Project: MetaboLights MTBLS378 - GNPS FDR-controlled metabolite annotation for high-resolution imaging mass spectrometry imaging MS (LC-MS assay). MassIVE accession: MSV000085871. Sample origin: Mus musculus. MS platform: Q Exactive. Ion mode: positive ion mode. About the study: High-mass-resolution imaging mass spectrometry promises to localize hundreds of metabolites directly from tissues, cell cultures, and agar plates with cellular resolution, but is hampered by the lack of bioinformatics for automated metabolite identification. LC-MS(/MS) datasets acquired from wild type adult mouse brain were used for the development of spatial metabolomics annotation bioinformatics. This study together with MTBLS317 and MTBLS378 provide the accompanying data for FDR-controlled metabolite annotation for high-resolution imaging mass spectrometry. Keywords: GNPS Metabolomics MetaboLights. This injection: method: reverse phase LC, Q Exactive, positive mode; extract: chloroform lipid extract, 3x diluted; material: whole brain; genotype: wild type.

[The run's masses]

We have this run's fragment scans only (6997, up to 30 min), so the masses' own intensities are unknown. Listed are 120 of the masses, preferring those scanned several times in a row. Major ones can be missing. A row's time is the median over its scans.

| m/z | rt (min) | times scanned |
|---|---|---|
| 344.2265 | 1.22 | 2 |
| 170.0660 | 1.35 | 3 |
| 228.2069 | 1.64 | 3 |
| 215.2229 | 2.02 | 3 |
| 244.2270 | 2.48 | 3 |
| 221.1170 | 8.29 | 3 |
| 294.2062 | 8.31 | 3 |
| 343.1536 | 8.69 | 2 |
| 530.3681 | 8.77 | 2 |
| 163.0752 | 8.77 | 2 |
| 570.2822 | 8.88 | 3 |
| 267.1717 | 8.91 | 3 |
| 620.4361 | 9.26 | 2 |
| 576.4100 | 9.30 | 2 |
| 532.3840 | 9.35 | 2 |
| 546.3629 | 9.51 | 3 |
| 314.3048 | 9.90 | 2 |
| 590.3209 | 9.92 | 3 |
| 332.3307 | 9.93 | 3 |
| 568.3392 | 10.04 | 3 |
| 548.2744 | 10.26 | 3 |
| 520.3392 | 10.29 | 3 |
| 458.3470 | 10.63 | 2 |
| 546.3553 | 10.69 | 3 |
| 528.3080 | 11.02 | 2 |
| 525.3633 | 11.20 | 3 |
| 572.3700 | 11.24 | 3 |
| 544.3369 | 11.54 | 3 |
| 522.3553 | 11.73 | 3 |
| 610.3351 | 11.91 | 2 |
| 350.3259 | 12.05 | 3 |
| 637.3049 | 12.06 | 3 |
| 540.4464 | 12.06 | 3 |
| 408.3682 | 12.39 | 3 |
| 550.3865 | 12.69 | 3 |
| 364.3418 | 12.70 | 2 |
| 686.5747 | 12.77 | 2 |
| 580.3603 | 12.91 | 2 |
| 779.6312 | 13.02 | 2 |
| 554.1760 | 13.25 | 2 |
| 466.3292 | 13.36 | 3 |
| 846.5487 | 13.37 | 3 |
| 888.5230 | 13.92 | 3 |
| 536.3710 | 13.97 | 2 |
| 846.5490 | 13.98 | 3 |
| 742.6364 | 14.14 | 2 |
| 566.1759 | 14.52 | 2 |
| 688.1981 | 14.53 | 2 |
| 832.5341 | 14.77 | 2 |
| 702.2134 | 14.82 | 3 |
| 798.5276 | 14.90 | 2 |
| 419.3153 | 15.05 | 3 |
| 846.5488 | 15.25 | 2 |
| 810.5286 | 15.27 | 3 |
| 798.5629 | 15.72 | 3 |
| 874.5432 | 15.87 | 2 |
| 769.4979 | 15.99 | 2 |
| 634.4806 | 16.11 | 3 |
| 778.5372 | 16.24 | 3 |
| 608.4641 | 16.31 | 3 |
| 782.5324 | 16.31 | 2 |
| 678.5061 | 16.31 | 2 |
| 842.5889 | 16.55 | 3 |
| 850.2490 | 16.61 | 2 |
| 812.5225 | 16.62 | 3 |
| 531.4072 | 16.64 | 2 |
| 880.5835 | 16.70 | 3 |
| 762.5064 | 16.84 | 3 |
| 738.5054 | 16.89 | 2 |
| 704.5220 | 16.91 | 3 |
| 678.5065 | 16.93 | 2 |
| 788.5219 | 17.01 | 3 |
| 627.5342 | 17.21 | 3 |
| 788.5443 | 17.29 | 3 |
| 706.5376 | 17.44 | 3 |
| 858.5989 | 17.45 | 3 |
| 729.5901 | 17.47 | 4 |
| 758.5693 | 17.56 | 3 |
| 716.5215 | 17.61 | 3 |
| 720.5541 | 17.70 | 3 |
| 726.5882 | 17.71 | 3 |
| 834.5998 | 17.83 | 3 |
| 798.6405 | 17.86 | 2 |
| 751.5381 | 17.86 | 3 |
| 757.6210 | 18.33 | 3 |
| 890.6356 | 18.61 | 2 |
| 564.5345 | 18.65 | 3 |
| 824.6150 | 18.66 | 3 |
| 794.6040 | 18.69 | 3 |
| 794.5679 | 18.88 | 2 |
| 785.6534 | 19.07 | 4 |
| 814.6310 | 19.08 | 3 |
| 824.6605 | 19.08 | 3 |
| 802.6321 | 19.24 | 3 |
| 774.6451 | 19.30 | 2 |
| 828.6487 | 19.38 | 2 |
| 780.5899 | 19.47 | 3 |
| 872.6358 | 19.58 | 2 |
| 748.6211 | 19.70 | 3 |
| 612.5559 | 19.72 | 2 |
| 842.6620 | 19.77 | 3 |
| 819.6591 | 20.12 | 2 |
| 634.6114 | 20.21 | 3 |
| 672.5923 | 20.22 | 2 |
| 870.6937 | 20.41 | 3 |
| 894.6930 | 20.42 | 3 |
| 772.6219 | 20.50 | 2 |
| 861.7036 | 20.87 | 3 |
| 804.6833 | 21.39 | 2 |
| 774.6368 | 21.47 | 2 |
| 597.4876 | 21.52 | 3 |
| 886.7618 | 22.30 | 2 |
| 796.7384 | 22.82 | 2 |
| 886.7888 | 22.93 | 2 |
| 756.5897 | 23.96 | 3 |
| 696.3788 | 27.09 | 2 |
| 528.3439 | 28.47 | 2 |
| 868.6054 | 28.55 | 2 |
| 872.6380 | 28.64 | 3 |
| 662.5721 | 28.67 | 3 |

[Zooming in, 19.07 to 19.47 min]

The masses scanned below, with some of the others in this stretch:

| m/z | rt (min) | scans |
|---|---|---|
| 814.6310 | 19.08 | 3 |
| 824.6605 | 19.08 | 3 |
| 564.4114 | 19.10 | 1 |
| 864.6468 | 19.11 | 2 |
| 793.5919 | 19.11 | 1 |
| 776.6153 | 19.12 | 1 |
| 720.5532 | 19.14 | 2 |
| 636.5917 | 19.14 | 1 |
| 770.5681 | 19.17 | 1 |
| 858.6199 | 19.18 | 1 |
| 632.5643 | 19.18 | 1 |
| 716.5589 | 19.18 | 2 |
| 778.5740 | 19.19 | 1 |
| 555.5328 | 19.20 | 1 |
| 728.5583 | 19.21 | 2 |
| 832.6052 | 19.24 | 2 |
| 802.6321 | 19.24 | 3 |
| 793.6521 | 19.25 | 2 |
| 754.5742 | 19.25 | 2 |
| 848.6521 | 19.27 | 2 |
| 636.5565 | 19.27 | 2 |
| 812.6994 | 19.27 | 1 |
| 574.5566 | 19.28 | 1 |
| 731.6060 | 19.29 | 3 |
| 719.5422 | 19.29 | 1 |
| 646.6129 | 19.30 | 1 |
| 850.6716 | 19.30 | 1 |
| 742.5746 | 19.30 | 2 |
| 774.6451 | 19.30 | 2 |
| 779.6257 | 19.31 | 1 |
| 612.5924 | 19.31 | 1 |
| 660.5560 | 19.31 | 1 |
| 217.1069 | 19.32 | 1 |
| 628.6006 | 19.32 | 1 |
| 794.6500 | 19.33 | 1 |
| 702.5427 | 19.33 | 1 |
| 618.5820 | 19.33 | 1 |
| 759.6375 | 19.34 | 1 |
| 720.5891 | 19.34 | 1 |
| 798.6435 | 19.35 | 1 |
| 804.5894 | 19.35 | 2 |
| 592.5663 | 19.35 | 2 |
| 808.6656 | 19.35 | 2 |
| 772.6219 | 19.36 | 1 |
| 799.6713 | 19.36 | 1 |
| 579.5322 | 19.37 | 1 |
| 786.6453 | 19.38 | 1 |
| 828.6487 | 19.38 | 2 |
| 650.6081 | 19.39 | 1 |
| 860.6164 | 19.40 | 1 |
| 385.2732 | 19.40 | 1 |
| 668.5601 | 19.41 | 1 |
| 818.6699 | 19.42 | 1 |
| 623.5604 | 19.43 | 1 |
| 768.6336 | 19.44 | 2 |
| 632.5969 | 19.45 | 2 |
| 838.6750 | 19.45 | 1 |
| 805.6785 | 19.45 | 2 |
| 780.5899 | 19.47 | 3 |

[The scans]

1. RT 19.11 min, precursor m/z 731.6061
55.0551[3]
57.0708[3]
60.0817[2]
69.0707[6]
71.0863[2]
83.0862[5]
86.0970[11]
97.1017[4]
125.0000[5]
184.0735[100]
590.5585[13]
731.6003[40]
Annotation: Fragments are those of a sphingomyelin. Mass fits SM 36:1;O2, C41H83N2O6P, as [M+H]+. Only the total of carbons and double bonds is known.
Peak formulas, by exact mass:
  m/z 69.0707 C5H9+
  m/z 83.0862 C6H11+
  m/z 86.0970 C5H12N+
  m/z 97.1017 C7H13+
  m/z 125.0000 C2H6O4P+

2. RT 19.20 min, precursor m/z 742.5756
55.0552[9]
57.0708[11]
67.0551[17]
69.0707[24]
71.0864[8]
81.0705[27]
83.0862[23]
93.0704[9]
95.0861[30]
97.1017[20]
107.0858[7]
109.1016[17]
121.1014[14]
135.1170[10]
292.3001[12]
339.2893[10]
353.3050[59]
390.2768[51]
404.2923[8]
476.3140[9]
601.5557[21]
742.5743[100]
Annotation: Tentative composition C42H81NO7P+. Likely class: Glycerophospholipids.
Peak formulas, by exact mass:
  m/z 55.0552 C4H7+
  m/z 57.0708 C4H9+
  m/z 67.0551 C5H7+
  m/z 69.0707 C5H9+
  m/z 71.0864 C5H11+
  m/z 81.0705 C6H9+
  m/z 83.0862 C6H11+
  m/z 93.0704 C7H9+
  m/z 95.0861 C7H11+
  m/z 97.1017 C7H13+
  m/z 107.0858 C8H11+
  m/z 109.1016 C8H13+
  m/z 121.1014 C9H13+
  m/z 135.1170 C10H15+
  m/z 292.3001 C20H38N+
  m/z 339.2893 C21H39O3+
  m/z 353.3050 C22H41O3+
  m/z 390.2768 C20H41NO4P+
  m/z 404.2923 C25H40O4+•
  m/z 476.3140 C24H47NO6P+
  m/z 601.5557 C40H73O3+
  m/z 742.5743 C42H81NO7P+ precursor

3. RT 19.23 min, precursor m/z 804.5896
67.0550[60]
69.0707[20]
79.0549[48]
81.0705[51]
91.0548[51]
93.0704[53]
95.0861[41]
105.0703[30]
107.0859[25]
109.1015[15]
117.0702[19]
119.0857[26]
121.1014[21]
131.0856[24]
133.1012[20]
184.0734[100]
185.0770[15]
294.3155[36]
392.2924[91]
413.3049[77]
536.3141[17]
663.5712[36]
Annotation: Composition C47H83NO7P+; not identified further. Likely class: Glycerophospholipids.
Peak formulas, by exact mass:
  m/z 67.0550 C5H7+
  m/z 69.0707 C5H9+
  m/z 79.0549 C6H7+
  m/z 81.0705 C6H9+
  m/z 91.0548 C7H7+
  m/z 93.0704 C7H9+
  m/z 95.0861 C7H11+
  m/z 105.0703 C8H9+
  m/z 107.0859 C8H11+
  m/z 109.1015 C8H13+
  m/z 117.0702 C9H9+
  m/z 119.0857 C9H11+
  m/z 121.1014 C9H13+
  m/z 131.0856 C10H11+
  m/z 133.1012 C10H13+
  m/z 392.2924 C20H43NO4P+
  m/z 413.3049 C20H46O6P+
  m/z 536.3141 C29H47NO6P+

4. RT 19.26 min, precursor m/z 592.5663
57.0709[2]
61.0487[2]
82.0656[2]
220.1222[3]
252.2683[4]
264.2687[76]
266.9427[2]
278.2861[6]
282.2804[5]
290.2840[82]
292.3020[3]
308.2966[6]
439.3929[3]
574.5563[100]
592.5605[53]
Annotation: Cer 38:2;O2, C38H73NO3, [M+H]+; ceramide by its class-specific fragments. Sum composition; the individual chains are not resolved.
Peak formulas, by exact mass:
  m/z 264.2687 C18H34N+
  m/z 278.2861 C19H36N+
  m/z 282.2804 C18H36NO+
  m/z 308.2966 C20H38NO+
  m/z 574.5563 C38H72NO2+

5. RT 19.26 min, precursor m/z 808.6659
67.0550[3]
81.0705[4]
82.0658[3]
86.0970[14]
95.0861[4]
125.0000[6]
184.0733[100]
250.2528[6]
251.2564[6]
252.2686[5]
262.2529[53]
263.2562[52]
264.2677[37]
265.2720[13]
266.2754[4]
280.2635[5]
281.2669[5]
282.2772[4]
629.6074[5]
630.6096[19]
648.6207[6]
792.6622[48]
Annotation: HexCer 42:3;O2, C48H89NO8, [M+H]+; hexosylceramide by its class-specific fragments.
Peak formulas, by exact mass:
  m/z 252.2686 C17H34N+
  m/z 262.2529 C18H32N+
  m/z 280.2635 C18H34NO+

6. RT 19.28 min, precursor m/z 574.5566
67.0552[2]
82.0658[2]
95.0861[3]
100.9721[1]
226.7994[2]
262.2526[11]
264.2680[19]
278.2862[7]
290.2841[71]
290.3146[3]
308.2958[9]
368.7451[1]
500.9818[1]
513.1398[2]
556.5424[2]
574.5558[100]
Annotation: Comes out with scan 4, and together they fit one molecule, C38H73NO3, as [M+H]+ there and [M+H-H2O]+ here. The ion is then C38H72NO2+.

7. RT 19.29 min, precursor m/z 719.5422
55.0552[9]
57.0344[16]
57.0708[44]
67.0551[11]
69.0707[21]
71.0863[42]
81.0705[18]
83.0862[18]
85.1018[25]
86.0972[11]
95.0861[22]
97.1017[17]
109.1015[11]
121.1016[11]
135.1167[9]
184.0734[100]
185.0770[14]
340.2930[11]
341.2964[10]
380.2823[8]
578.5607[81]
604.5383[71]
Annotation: Tentative composition C39H77NO8P+. The selected precursor is its M+1 isotope peak.

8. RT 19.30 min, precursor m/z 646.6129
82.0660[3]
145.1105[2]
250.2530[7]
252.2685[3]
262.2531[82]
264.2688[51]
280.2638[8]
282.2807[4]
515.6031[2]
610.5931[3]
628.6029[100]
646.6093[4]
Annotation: Lipid: Cer 42:3;O2 (C42H79NO3, [M+H]+).
Peak formulas, by exact mass:
  m/z 250.2530 C17H32N+
  m/z 262.2531 C18H32N+
  m/z 264.2688 C18H34N+
  m/z 280.2638 C18H34NO+
  m/z 628.6029 C42H78NO2+
  m/z 646.6093 C42H80NO3+ precursor

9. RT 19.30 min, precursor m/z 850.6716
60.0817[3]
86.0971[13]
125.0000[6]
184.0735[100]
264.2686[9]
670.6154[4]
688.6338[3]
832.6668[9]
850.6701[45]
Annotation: Level 3: PC O-42:5 | C50H92NO7P | [M+H]+. Sum composition; the individual chains are not resolved.
Peak formulas, by exact mass:
  m/z 86.0971 C5H12N+
  m/z 125.0000 C2H6O4P+
  m/z 264.2686 C18H34N+
  m/z 850.6701 C50H93NO7P+ precursor

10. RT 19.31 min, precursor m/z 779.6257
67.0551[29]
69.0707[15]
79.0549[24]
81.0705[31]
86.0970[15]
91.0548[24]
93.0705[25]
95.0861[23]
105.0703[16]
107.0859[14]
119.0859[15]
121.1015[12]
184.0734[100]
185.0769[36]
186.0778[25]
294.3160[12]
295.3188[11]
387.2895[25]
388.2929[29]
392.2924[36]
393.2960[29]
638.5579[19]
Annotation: A weak lead: PC 34:0, C42H84NO8P, [M+NH4]+.
Peak formulas, by exact mass:
  m/z 67.0551 C5H7+
  m/z 69.0707 C5H9+
  m/z 79.0549 C6H7+
  m/z 81.0705 C6H9+
  m/z 86.0970 C5H12N+
  m/z 91.0548 C7H7+
  m/z 93.0705 C7H9+
  m/z 95.0861 C7H11+
  m/z 105.0703 C8H9+
  m/z 107.0859 C8H11+
  m/z 119.0859 C9H11+
  m/z 121.1015 C9H13+
  m/z 294.3160 C20H40N+
  m/z 387.2895 C25H39O3+
  m/z 392.2924 C20H43NO4P+

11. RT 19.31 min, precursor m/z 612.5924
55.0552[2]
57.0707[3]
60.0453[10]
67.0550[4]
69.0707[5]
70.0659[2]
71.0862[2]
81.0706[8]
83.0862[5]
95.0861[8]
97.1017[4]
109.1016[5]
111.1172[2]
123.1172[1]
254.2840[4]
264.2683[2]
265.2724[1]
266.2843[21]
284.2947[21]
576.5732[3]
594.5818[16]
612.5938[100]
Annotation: Composition C38H78NO4+; not identified further.
Peak formulas, by exact mass:
  m/z 55.0552 C4H7+
  m/z 57.0707 C4H9+
  m/z 60.0453 C2H6NO+
  m/z 67.0550 C5H7+
  m/z 69.0707 C5H9+
  m/z 70.0659 C4H8N+
  m/z 71.0862 C5H11+
  m/z 81.0706 C6H9+
  m/z 83.0862 C6H11+
  m/z 95.0861 C7H11+
  m/z 97.1017 C7H13+
  m/z 109.1016 C8H13+
  m/z 111.1172 C8H15+
  m/z 123.1172 C9H15+
  m/z 266.2843 C18H36N+
  m/z 576.5732 C38H74NO2+
  m/z 612.5938 C38H78NO4+ precursor

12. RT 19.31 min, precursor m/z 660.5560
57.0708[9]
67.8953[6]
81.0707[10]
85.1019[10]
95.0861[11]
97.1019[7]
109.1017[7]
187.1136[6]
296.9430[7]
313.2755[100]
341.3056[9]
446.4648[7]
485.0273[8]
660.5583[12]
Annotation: Ion C41H74NO5+, likely [M+NH4]+ of C41H70O5; structure open.
Peak formulas, by exact mass:
  m/z 57.0708 C4H9+
  m/z 81.0707 C6H9+
  m/z 85.1019 C6H13+
  m/z 95.0861 C7H11+
  m/z 97.1019 C7H13+
  m/z 109.1017 C8H13+
  m/z 313.2755 C19H37O3+
  m/z 341.3056 C21H41O3+
  m/z 660.5583 C41H74NO5+ precursor

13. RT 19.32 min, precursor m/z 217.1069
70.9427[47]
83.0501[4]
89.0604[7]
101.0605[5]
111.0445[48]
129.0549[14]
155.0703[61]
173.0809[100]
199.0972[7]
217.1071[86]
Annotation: Tentatively Lactone G (AA-DEG), O=C1CCCCC(=O)OCCOCCO1 (C10H16O5, [M+H]+).
Structure candidates for C10H16O5 [M+H]+, most likely first:
  Lactone G (AA-DEG), O=C1CCCCC(=O)OCCOCCO1, p=0.60
  something else, p=0.40
Peak formulas, by exact mass:
  m/z 83.0501 C5H7O+
  m/z 89.0604 C4H9O2+
  m/z 101.0605 C5H9O2+
  m/z 111.0445 C6H7O2+
  m/z 129.0549 C6H9O3+
  m/z 155.0703 C8H11O3+
  m/z 173.0809 C8H13O4+
  m/z 199.0972 C10H15O4+
  m/z 217.1071 C10H17O5+ precursor

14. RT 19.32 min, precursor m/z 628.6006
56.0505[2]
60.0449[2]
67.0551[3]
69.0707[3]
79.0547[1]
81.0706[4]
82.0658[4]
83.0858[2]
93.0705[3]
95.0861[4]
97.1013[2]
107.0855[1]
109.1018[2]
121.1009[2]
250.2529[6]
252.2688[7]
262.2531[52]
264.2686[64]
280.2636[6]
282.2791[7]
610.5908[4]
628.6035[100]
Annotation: Appears at about the same time as scan 8, and the two masses fit one molecule, C42H79NO3, as [M+H]+ there and [M+H-H2O]+ here. The ion is then C42H78NO2+.
Peak formulas, by exact mass:
  m/z 67.0551 C5H7+
  m/z 69.0707 C5H9+
  m/z 81.0706 C6H9+
  m/z 82.0658 C5H8N+
  m/z 95.0861 C7H11+
  m/z 250.2529 C17H32N+
  m/z 252.2688 C17H34N+
  m/z 262.2531 C18H32N+
  m/z 264.2686 C18H34N+
  m/z 280.2636 C18H34NO+
  m/z 282.2791 C18H36NO+
  m/z 628.6035 C42H78NO2+ precursor

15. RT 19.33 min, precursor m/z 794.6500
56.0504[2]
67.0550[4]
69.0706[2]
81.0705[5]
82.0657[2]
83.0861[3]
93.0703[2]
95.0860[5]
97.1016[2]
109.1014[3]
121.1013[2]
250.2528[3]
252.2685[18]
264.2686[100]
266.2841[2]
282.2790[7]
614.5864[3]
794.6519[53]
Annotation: [M+H]+ of HexCer 18:1;O2/23:2, C47H87NO8 (rule-based lipid annotation).
Peak formulas, by exact mass:
  m/z 81.0705 C6H9+
  m/z 95.0860 C7H11+
  m/z 264.2686 C18H34N+
  m/z 794.6519 C47H88NO8+ precursor

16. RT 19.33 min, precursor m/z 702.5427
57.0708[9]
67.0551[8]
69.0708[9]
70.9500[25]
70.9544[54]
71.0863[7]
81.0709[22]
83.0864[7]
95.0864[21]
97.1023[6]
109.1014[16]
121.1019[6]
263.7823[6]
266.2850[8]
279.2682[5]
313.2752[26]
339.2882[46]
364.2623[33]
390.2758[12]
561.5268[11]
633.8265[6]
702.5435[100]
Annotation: Composition C39H77NO7P+; not identified further.
Peak formulas, by exact mass:
  m/z 57.0708 C4H9+
  m/z 67.0551 C5H7+
  m/z 69.0708 C5H9+
  m/z 71.0863 C5H11+
  m/z 81.0709 C6H9+
  m/z 83.0864 C6H11+
  m/z 95.0864 C7H11+
  m/z 97.1023 C7H13+
  m/z 109.1014 C8H13+
  m/z 121.1019 C9H13+
  m/z 266.2850 C18H36N+
  m/z 313.2752 C19H37O3+
  m/z 364.2623 C18H39NO4P+
  m/z 561.5268 C37H69O3+
  m/z 702.5435 C39H77NO7P+ precursor

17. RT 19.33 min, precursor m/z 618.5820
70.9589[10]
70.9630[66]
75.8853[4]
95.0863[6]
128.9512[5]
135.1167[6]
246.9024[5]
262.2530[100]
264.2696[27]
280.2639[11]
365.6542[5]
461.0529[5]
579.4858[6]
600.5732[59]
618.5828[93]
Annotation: A weak lead: Cer 40:3;O2, C40H75NO3, [M+H]+.
Peak formulas, by exact mass:
  m/z 95.0863 C7H11+
  m/z 135.1167 C10H15+
  m/z 262.2530 C18H32N+
  m/z 264.2696 C18H34N+
  m/z 280.2639 C18H34NO+
  m/z 600.5732 C40H74NO2+
  m/z 618.5828 C40H76NO3+ precursor

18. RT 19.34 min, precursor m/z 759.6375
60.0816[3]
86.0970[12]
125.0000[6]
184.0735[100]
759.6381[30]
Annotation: Fragments are those of a sphingomyelin. Mass fits SM 38:1;O2, C43H87N2O6P, as [M+H]+. Only the total of carbons and double bonds is known.
Peak formulas, by exact mass:
  m/z 86.0970 C5H12N+
  m/z 125.0000 C2H6O4P+
  m/z 759.6381 C43H88N2O6P+ precursor

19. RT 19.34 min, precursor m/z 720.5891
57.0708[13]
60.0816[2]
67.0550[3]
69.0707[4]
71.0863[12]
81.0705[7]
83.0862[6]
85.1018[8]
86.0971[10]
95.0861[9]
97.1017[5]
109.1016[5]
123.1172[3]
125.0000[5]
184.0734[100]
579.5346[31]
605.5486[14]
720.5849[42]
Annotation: Lipid: PC O-32:0 (C40H82NO7P, [M+H]+). Sum composition; the individual chains are not resolved.
Peak formulas, by exact mass:
  m/z 57.0708 C4H9+
  m/z 69.0707 C5H9+
  m/z 71.0863 C5H11+
  m/z 81.0705 C6H9+
  m/z 83.0862 C6H11+
  m/z 85.1018 C6H13+
  m/z 86.0971 C5H12N+
  m/z 95.0861 C7H11+
  m/z 97.1017 C7H13+
  m/z 109.1016 C8H13+
  m/z 125.0000 C2H6O4P+
  m/z 579.5346 C37H71O4+
  m/z 720.5849 C40H83NO7P+ precursor

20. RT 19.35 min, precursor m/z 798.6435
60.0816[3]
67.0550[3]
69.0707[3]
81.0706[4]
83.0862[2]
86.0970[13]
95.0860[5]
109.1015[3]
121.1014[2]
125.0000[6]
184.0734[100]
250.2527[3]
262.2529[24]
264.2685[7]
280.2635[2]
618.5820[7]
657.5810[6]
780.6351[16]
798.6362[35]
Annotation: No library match. No formula scored well. Neutral losses: H2O to 780.6351. Low-mass fragments fit 86.0970 C5H12N+.

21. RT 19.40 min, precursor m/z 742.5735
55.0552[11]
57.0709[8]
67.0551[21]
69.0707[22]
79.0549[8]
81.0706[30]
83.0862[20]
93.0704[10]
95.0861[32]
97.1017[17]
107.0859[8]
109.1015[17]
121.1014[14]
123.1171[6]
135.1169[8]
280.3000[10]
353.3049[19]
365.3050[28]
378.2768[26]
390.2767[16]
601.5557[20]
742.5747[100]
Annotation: Tentative composition C40H82NNaO7P+. Another ion of the same compound would help confirm this.
Peak formulas, by exact mass:
  m/z 55.0552 C4H7+
  m/z 57.0709 C4H9+
  m/z 67.0551 C5H7+
  m/z 69.0707 C5H9+
  m/z 79.0549 C6H7+
  m/z 81.0706 C6H9+
  m/z 83.0862 C6H11+
  m/z 93.0704 C7H9+
  m/z 95.0861 C7H11+
  m/z 97.1017 C7H13+
  m/z 107.0859 C8H11+
  m/z 109.1015 C8H13+
  m/z 121.1014 C9H13+
  m/z 123.1171 C9H15+
  m/z 135.1169 C10H15+
  m/z 280.3000 C19H38N+
  m/z 353.3049 C20H42NaO3+
  m/z 601.5557 C38H74NaO3+
  m/z 742.5747 C40H82NNaO7P+ precursor

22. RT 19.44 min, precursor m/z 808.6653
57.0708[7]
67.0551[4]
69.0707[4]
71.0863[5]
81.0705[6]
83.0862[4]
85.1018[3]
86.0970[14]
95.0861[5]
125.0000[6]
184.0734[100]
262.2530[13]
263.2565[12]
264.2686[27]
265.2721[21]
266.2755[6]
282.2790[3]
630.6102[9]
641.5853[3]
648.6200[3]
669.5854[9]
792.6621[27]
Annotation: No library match. No formula scored well. Low-mass fragments fit 95.0861 C7H11+, 86.0970 C5H12N+, 81.0705 C6H9+, 71.0863 C5H11+, 57.0708 C4H9+.

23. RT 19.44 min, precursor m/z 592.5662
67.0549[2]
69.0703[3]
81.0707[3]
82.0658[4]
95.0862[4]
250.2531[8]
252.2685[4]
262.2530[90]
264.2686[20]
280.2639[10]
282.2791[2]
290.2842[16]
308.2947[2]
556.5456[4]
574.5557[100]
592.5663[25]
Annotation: A weak lead: Cer 38:2;O2, C38H73NO3, [M+H]+.
Peak formulas, by exact mass:
  m/z 250.2531 C17H32N+
  m/z 262.2530 C18H32N+
  m/z 264.2686 C18H34N+
  m/z 280.2639 C18H34NO+
  m/z 290.2842 C20H36N+
  m/z 574.5557 C38H72NO2+
  m/z 592.5663 C38H74NO3+ precursor

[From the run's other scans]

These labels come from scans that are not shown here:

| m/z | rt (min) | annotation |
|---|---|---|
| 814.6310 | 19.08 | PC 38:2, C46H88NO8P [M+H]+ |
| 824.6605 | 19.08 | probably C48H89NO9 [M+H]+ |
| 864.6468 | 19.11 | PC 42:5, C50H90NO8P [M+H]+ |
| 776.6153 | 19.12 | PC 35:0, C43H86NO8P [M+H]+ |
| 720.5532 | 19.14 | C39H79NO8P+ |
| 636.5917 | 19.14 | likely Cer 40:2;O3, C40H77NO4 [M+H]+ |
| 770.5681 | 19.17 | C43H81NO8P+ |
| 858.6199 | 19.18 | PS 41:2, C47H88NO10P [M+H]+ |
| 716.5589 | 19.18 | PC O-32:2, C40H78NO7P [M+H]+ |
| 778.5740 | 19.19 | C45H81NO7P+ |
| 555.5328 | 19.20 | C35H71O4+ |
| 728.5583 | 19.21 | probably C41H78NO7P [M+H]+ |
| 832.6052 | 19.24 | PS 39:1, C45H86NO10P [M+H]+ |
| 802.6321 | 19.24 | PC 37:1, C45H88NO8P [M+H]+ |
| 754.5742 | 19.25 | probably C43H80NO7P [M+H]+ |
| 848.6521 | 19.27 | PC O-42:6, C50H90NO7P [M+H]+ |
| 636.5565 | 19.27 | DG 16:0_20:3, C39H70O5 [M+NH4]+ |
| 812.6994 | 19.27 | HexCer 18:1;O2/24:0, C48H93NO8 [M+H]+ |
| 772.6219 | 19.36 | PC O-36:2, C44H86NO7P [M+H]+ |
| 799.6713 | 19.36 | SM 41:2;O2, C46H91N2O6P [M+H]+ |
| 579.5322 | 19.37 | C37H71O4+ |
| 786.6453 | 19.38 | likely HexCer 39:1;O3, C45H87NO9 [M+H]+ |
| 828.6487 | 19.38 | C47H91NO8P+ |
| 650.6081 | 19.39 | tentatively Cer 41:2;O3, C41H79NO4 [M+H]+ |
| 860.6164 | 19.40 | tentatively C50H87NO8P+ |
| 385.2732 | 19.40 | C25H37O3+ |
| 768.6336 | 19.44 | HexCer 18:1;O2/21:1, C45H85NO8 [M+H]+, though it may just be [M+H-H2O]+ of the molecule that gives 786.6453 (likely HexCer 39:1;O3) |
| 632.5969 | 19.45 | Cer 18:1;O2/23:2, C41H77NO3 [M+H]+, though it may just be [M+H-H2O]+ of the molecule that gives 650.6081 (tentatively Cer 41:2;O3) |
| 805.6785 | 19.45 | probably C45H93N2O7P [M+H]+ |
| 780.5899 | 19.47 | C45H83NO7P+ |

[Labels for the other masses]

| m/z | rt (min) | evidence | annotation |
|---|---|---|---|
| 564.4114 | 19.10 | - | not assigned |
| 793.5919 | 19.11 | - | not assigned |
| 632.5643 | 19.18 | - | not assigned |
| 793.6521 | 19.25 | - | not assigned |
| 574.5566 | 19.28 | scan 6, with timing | probably [M+H-H2O]+ of the molecule that gives 592.5663 (Cer 38:2;O2) |
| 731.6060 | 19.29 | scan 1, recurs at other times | SM 36:1;O2, C41H83N2O6P [M+H]+ (perhaps background, or a peak's tail) |
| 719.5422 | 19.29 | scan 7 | perhaps an isotope peak of C39H77NO8P+ |
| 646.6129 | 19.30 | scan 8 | Cer 42:3;O2, C42H79NO3 [M+H]+ |
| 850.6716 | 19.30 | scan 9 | PC O-42:5, C50H92NO7P [M+H]+ |
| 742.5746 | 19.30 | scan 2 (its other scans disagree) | tentatively C42H81NO7P+ |
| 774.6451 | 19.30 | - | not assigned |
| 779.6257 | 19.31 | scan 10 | tentatively PC 34:0, C42H84NO8P [M+NH4]+ |
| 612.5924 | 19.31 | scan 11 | C38H78NO4+ |
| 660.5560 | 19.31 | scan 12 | probably C41H70O5 [M+NH4]+ |
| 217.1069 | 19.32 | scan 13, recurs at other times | tentatively Lactone G (AA-DEG), C10H16O5 [M+H]+, usually a lab contaminant (perhaps background, or a peak's tail) |
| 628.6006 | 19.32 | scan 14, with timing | probably [M+H-H2O]+ of the molecule that gives 646.6129 (Cer 42:3;O2) |
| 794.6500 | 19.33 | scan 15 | HexCer 18:1;O2/23:2, C47H87NO8 [M+H]+ |
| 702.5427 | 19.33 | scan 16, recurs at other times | C39H77NO7P+ (perhaps background, or a peak's tail) |
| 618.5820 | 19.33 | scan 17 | tentatively Cer 40:3;O2, C40H75NO3 [M+H]+ |
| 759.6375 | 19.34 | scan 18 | SM 38:1;O2, C43H87N2O6P [M+H]+ |
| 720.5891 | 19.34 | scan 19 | PC O-32:0, C40H82NO7P [M+H]+ |
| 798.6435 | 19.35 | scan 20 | not assigned |
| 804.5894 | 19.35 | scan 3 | C47H83NO7P+ |
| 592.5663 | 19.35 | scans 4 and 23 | Cer 38:2;O2, C38H73NO3 [M+H]+ |
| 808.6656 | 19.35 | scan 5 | HexCer 42:3;O2, C48H89NO8 [M+H]+ |
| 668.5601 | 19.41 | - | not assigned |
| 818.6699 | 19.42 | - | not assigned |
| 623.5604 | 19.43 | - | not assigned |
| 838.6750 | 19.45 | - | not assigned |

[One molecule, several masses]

- At 19.30 min, 2 masses probably come from one molecule, Cer 42:3;O2 (C42H79NO3): 646.6129 [M+H]+ and 628.6006 [M+H-H2O]+.
- At 19.35 min, 2 masses probably come from one molecule, Cer 38:2;O2 (C38H73NO3): 592.5663 [M+H]+ and 574.5566 [M+H-H2O]+.